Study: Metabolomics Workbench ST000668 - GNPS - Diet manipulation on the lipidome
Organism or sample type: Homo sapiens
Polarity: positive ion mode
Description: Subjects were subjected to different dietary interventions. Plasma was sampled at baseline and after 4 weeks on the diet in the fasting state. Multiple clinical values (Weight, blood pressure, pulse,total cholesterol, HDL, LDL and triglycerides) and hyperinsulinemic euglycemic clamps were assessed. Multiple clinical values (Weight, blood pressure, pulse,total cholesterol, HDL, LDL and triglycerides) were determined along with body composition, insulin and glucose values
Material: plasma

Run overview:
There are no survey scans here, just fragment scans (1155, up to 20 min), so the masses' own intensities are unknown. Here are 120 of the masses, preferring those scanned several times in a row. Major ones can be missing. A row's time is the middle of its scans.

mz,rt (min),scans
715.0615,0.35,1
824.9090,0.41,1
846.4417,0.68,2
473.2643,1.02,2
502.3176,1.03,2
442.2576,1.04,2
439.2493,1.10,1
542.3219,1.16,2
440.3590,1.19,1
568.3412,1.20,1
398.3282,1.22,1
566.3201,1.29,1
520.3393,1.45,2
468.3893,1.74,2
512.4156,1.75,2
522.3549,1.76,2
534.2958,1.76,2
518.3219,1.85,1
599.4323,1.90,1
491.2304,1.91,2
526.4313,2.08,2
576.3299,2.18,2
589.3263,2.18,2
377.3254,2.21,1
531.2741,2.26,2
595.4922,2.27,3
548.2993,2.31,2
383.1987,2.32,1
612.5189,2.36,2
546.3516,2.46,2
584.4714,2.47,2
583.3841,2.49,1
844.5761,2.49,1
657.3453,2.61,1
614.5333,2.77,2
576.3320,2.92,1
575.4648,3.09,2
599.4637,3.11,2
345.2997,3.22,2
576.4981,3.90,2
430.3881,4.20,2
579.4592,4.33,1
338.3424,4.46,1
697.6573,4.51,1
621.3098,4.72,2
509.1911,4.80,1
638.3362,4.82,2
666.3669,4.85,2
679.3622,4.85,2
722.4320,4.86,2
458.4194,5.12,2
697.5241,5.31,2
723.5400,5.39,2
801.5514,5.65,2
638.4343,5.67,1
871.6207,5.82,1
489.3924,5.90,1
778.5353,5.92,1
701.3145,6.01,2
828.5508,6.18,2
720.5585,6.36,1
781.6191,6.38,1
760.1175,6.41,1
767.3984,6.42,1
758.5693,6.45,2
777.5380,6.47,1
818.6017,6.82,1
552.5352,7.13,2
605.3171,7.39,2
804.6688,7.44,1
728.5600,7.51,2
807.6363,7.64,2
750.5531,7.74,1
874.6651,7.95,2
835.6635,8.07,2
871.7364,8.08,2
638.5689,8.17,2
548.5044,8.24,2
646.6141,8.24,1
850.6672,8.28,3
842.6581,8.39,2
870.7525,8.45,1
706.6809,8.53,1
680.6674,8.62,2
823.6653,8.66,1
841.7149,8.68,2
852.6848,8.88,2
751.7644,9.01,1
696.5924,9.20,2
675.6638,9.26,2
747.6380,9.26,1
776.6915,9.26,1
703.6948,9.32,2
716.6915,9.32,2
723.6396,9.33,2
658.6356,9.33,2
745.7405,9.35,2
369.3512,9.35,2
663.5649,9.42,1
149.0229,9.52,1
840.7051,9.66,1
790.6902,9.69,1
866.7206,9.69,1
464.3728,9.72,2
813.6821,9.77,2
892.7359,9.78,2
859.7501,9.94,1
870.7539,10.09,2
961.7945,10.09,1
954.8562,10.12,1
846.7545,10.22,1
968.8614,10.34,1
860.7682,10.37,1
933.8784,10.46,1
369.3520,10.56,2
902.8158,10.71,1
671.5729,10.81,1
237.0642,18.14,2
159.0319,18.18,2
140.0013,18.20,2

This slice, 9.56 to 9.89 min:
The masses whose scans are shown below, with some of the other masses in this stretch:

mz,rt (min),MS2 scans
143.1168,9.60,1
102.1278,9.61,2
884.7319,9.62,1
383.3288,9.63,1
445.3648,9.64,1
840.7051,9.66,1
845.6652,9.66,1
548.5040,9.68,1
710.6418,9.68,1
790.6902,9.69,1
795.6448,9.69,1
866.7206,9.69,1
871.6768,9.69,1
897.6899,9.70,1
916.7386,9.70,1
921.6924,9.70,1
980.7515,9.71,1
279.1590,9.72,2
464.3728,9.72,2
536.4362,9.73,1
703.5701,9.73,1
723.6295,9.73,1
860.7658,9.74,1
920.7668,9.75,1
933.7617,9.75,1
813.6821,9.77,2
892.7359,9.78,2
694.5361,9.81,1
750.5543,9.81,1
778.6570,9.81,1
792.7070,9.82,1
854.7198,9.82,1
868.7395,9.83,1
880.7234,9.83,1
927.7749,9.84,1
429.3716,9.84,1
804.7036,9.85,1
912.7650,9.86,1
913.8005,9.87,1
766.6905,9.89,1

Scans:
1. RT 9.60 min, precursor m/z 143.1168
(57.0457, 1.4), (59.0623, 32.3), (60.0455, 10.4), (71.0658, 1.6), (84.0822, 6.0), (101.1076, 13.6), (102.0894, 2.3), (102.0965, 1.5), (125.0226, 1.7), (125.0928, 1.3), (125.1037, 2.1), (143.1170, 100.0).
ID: Tentative composition C7H15N2O+. This spectrum alone may not be enough to confirm it.

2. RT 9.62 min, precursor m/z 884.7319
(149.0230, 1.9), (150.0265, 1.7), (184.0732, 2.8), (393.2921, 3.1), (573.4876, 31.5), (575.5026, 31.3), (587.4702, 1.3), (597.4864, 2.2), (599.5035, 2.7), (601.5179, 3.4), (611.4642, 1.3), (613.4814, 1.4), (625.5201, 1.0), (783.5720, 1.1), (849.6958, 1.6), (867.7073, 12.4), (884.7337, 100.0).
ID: Tentative composition C55H98NO7+.
Peak assignments:
  884.7337: C55H98NO7+ precursor
  867.7073: C55H95O7+ loss of NH3
  849.6958: C55H93O6+ loss of H2O + NH3
  613.4814: C39H65O5+
  611.4642: C39H63O5+
  601.5179: C39H69O4+
  599.5035: C39H67O4+
  597.4864: C39H65O4+
  587.4702: C37H63O5+
  575.5026: C37H67O4+
  573.4876: C37H65O4+
  149.0230: C8H5O3+

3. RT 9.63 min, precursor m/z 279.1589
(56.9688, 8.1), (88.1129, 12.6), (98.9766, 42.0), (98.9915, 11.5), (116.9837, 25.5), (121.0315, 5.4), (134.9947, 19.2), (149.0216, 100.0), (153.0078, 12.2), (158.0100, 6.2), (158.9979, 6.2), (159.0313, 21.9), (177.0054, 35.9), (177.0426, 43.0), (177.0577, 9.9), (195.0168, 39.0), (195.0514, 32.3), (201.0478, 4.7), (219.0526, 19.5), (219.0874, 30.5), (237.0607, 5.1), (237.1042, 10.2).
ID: Ion formula C16H23O4+; adduct and structure open. Some main peaks are unassigned, so the spectrum may be mixed.

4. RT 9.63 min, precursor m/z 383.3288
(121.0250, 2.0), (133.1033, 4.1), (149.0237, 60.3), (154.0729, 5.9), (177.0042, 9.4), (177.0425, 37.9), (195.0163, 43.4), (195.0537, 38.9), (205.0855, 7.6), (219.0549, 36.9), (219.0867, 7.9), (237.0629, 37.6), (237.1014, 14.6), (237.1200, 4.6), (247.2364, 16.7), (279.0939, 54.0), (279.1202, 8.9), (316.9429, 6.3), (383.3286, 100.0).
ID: Tentative composition C27H43O+. Possibly formed in the source. Some main peaks are unassigned, so the spectrum may be mixed.

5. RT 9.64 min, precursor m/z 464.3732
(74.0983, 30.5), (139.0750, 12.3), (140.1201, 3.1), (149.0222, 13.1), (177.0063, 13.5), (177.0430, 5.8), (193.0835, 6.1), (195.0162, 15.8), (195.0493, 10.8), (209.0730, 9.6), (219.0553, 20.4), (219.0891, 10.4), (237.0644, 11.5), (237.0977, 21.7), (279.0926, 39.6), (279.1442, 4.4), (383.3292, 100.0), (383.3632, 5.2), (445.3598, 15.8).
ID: Tentative composition C28H50NO4+.

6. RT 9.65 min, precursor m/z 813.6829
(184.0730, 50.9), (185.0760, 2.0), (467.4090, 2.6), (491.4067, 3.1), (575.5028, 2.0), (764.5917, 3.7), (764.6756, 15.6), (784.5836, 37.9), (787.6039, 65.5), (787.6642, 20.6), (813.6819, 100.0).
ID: Level 3: SM 42:2;O2 | C47H93N2O6P | [M+H]+. Only the total of carbons and double bonds is known.
Peak assignments:
  813.6819: C47H94N2O6P+ precursor
  787.6642: C45H92N2O6P+ loss of C2H2
  184.0730: C5H15NO4P+

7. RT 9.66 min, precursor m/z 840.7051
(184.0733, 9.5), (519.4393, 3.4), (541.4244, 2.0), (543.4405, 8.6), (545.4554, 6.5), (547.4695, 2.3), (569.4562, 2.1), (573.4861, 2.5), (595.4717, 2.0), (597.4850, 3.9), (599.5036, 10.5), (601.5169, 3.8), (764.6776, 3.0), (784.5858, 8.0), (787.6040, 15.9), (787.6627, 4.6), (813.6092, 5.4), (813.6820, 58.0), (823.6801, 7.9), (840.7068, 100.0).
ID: Ion formula C53H94NO6+; adduct and structure open. Class: Glycerolipids.
Peak assignments:
  840.7068: C53H94NO6+ precursor
  823.6801: C53H91O6+ loss of NH3
  813.6820: C51H91NO6+•
  787.6627: C53H87O4+ loss of 2 H2O + NH3
  764.6776: C47H90NO6+ loss of C6H4
  601.5169: C39H69O4+
  599.5036: C39H67O4+
  597.4850: C39H65O4+
  573.4861: C37H65O4+
  545.4554: C35H61O4+
  543.4405: C35H59O4+
  519.4393: C33H59O4+

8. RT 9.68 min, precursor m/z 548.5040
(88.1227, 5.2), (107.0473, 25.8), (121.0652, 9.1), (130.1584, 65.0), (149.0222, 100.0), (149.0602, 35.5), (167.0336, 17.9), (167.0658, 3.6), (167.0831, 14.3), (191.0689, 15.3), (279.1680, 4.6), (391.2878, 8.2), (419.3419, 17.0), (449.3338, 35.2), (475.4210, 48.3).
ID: Tentative composition C35H66NO3+.

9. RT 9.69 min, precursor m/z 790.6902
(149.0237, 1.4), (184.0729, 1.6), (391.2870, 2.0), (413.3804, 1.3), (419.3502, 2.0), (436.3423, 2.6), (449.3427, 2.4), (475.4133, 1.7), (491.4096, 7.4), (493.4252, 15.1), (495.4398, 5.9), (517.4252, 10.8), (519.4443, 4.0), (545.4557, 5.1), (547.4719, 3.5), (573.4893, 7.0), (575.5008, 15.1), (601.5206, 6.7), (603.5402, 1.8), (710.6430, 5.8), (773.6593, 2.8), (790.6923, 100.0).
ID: Ion formula C49H92NO6+; adduct and structure open. Class: Glycerolipids.
Peak assignments:
  790.6923: C49H92NO6+ precursor
  710.6430: C47H84NO3+
  601.5206: C39H69O4+
  575.5008: C37H67O4+
  573.4893: C37H65O4+
  547.4719: C35H63O4+
  545.4557: C35H61O4+
  517.4252: C33H57O4+
  495.4398: C31H59O4+
  493.4252: C31H57O4+
  491.4096: C31H55O4+
  475.4133: C31H55O3+
  436.3423: C26H46NO4+
  419.3502: C27H47O3+
  391.2870: C27H37NO+•
  149.0237: C8H5O3+

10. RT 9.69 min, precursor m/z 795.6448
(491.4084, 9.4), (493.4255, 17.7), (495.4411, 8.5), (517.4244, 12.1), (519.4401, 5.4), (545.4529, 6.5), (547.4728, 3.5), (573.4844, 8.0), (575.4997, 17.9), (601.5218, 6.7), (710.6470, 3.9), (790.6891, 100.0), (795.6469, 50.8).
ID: Tentative composition C49H88NaO6+. Some main peaks are unassigned, so the spectrum may be mixed.

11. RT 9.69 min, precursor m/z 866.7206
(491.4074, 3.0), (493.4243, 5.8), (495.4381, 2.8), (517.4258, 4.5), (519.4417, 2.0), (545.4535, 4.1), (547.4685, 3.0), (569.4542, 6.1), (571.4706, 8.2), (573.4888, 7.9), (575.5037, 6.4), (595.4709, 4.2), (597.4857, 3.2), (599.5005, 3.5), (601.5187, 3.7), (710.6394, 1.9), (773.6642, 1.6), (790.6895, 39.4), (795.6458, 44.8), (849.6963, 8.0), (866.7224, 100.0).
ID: Ion formula C55H96NO6+; adduct and structure open. Class: Glycerolipids.
Peak assignments:
  866.7224: C55H96NO6+ precursor
  849.6963: C55H93O6+ loss of NH3
  795.6458: C51H87O6+ loss of C4H9N
  790.6895: C49H92NO6+ loss of C6H4
  601.5187: C39H69O4+
  599.5005: C39H67O4+
  597.4857: C39H65O4+
  595.4709: C39H63O4+
  575.5037: C37H67O4+
  573.4888: C37H65O4+
  571.4706: C37H63O4+
  569.4542: C37H61O4+
  545.4535: C35H61O4+
  519.4417: C33H59O4+
  517.4258: C33H57O4+
  495.4381: C31H59O4+
  493.4243: C31H57O4+
  491.4074: C31H55O4+

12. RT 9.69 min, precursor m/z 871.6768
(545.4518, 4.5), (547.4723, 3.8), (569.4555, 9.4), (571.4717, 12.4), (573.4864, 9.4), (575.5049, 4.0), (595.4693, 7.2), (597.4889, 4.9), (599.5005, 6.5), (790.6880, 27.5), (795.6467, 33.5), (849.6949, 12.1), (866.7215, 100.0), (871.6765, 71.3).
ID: Tentative composition C55H92NaO6+.

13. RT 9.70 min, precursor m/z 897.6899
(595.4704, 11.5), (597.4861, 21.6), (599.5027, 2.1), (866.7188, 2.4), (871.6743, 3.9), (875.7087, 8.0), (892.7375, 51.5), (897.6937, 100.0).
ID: Ion formula C57H94NaO6+; adduct and structure open.

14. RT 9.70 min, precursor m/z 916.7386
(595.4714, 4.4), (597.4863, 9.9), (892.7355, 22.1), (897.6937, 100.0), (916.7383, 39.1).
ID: Ion formula C59H98NO6+; adduct and structure open. Some main peaks are unassigned, so the spectrum may be mixed.

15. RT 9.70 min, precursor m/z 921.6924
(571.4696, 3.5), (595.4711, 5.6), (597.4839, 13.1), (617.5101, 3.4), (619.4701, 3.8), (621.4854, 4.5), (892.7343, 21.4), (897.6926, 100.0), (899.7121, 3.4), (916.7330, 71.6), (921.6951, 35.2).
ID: Ion formula C59H94NaO6+; adduct and structure open. This ion alone may not settle the call.

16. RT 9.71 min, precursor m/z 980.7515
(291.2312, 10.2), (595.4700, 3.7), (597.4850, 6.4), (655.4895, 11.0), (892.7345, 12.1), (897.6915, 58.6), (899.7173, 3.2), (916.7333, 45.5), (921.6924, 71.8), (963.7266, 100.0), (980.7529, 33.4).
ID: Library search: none. No formula scored well. Neutral losses: NH3 to 963.7266, CH2O2 + H2O to 916.7333.

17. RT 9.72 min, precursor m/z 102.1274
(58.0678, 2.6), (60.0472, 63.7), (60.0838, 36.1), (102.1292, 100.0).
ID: Tentative composition C6H16N+.

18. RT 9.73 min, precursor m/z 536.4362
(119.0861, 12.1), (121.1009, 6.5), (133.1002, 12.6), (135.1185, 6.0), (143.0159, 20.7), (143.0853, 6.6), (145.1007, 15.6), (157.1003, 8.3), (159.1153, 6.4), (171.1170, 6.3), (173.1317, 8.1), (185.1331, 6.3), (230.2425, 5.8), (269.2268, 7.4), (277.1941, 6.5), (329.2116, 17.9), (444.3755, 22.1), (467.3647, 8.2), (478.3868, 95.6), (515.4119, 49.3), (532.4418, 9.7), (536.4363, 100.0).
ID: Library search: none. No formula scored well. By mass alone: 173.1317 C13H17+, 171.1170 C13H15+, 157.1003 C12H13+, 145.1007 C11H13+, 143.0853 C11H11+, 121.1009 C9H13+, 119.0861 C9H11+.

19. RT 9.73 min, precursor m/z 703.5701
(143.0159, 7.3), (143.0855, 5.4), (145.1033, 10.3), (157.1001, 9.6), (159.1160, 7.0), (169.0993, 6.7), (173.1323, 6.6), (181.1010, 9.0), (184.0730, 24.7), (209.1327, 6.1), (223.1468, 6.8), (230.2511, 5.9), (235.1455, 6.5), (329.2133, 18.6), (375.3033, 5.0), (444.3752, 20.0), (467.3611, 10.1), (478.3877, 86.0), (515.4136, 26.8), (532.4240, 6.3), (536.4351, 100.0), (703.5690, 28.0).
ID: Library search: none. No formula scored well. By mass alone: 173.1323 C13H17+, 159.1160 C12H15+, 143.0855 C11H11+.

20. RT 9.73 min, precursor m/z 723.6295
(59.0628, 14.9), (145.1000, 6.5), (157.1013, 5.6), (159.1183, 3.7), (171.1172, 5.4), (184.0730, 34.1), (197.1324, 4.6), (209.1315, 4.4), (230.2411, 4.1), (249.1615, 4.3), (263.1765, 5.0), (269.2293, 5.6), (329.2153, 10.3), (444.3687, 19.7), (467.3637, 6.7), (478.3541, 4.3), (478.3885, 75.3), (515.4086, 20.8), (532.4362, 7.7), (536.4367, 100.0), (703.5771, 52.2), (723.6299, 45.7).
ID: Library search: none. No formula scored well. By mass alone: 171.1172 C13H15+, 157.1013 C12H13+.

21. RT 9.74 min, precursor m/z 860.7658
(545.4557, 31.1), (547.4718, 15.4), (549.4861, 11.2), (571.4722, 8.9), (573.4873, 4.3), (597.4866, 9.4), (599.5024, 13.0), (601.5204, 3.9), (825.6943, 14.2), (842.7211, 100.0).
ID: Tentative composition C54H102NO6+. A better scan would help confirm this. Some main peaks are unassigned, so the spectrum may be mixed.

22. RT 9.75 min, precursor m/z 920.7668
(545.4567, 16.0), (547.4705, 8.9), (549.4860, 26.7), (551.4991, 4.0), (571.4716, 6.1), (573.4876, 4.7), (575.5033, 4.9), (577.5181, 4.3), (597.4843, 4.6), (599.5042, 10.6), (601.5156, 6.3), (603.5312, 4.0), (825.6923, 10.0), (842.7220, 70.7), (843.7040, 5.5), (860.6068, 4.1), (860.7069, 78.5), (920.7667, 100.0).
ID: Tentative composition C59H102NO6+. Class: Glycerolipids.
Peak assignments:
  920.7667: C59H102NO6+ precursor
  842.7220: C53H96NO6+ loss of C6H6
  825.6923: C53H93O6+ loss of C6H9N
  603.5312: C39H71O4+
  601.5156: C39H69O4+
  599.5042: C39H67O4+
  597.4843: C39H65O4+
  577.5181: C37H69O4+
  575.5033: C37H67O4+
  573.4876: C37H65O4+
  571.4716: C37H63O4+
  549.4860: C35H65O4+
  547.4705: C35H63O4+
  545.4567: C35H61O4+

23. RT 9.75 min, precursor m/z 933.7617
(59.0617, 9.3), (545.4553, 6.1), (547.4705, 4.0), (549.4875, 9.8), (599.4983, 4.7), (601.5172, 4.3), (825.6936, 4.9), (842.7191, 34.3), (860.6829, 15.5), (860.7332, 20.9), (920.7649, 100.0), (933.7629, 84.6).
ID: Tentative composition C59H101N2O6+. This ion alone may not settle the call.

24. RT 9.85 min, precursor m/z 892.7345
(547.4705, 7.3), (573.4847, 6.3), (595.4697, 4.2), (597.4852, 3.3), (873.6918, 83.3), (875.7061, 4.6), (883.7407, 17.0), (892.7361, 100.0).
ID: Tentative composition C57H98NO6+. A better scan would help confirm this. Some main peaks are unassigned, so the spectrum may be mixed.

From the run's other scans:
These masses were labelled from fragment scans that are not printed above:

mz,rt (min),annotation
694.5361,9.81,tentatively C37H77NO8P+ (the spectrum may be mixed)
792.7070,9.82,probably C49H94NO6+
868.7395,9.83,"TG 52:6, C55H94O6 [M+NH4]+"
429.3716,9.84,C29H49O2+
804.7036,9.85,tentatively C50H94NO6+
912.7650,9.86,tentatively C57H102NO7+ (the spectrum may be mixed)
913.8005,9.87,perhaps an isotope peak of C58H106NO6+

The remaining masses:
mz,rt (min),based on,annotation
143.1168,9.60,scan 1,tentatively C7H15N2O+
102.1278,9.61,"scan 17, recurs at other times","tentatively C6H16N+ (perhaps background, or a peak's tail)"
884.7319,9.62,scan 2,tentatively C55H98NO7+
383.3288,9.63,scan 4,tentatively C27H43O+ (the spectrum may be mixed)
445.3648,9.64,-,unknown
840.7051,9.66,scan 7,C53H94NO6+
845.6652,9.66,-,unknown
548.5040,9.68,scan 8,tentatively C35H66NO3+
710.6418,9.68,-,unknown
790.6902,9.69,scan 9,C49H92NO6+
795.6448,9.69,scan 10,tentatively C49H88NaO6+ (the spectrum may be mixed)
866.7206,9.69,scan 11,C55H96NO6+
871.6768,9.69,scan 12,tentatively C55H92NaO6+
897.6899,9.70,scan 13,probably C57H94NaO6+
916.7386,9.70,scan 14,probably C59H98NO6+ (the spectrum may be mixed)
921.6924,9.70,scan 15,probably C59H94NaO6+
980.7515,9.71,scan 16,unknown
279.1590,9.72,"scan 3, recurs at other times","probably C16H23O4+ (the spectrum may be mixed) (perhaps background, or a peak's tail)"
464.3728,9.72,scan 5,tentatively C28H50NO4+
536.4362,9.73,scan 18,unknown
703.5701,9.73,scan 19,unknown
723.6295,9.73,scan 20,unknown
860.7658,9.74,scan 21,tentatively C54H102NO6+ (the spectrum may be mixed)
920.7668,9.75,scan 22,tentatively C59H102NO6+
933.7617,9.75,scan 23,tentatively C59H101N2O6+
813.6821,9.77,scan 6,"SM 42:2;O2, C47H93N2O6P [M+H]+"
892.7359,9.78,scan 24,tentatively C57H98NO6+ (the spectrum may be mixed)
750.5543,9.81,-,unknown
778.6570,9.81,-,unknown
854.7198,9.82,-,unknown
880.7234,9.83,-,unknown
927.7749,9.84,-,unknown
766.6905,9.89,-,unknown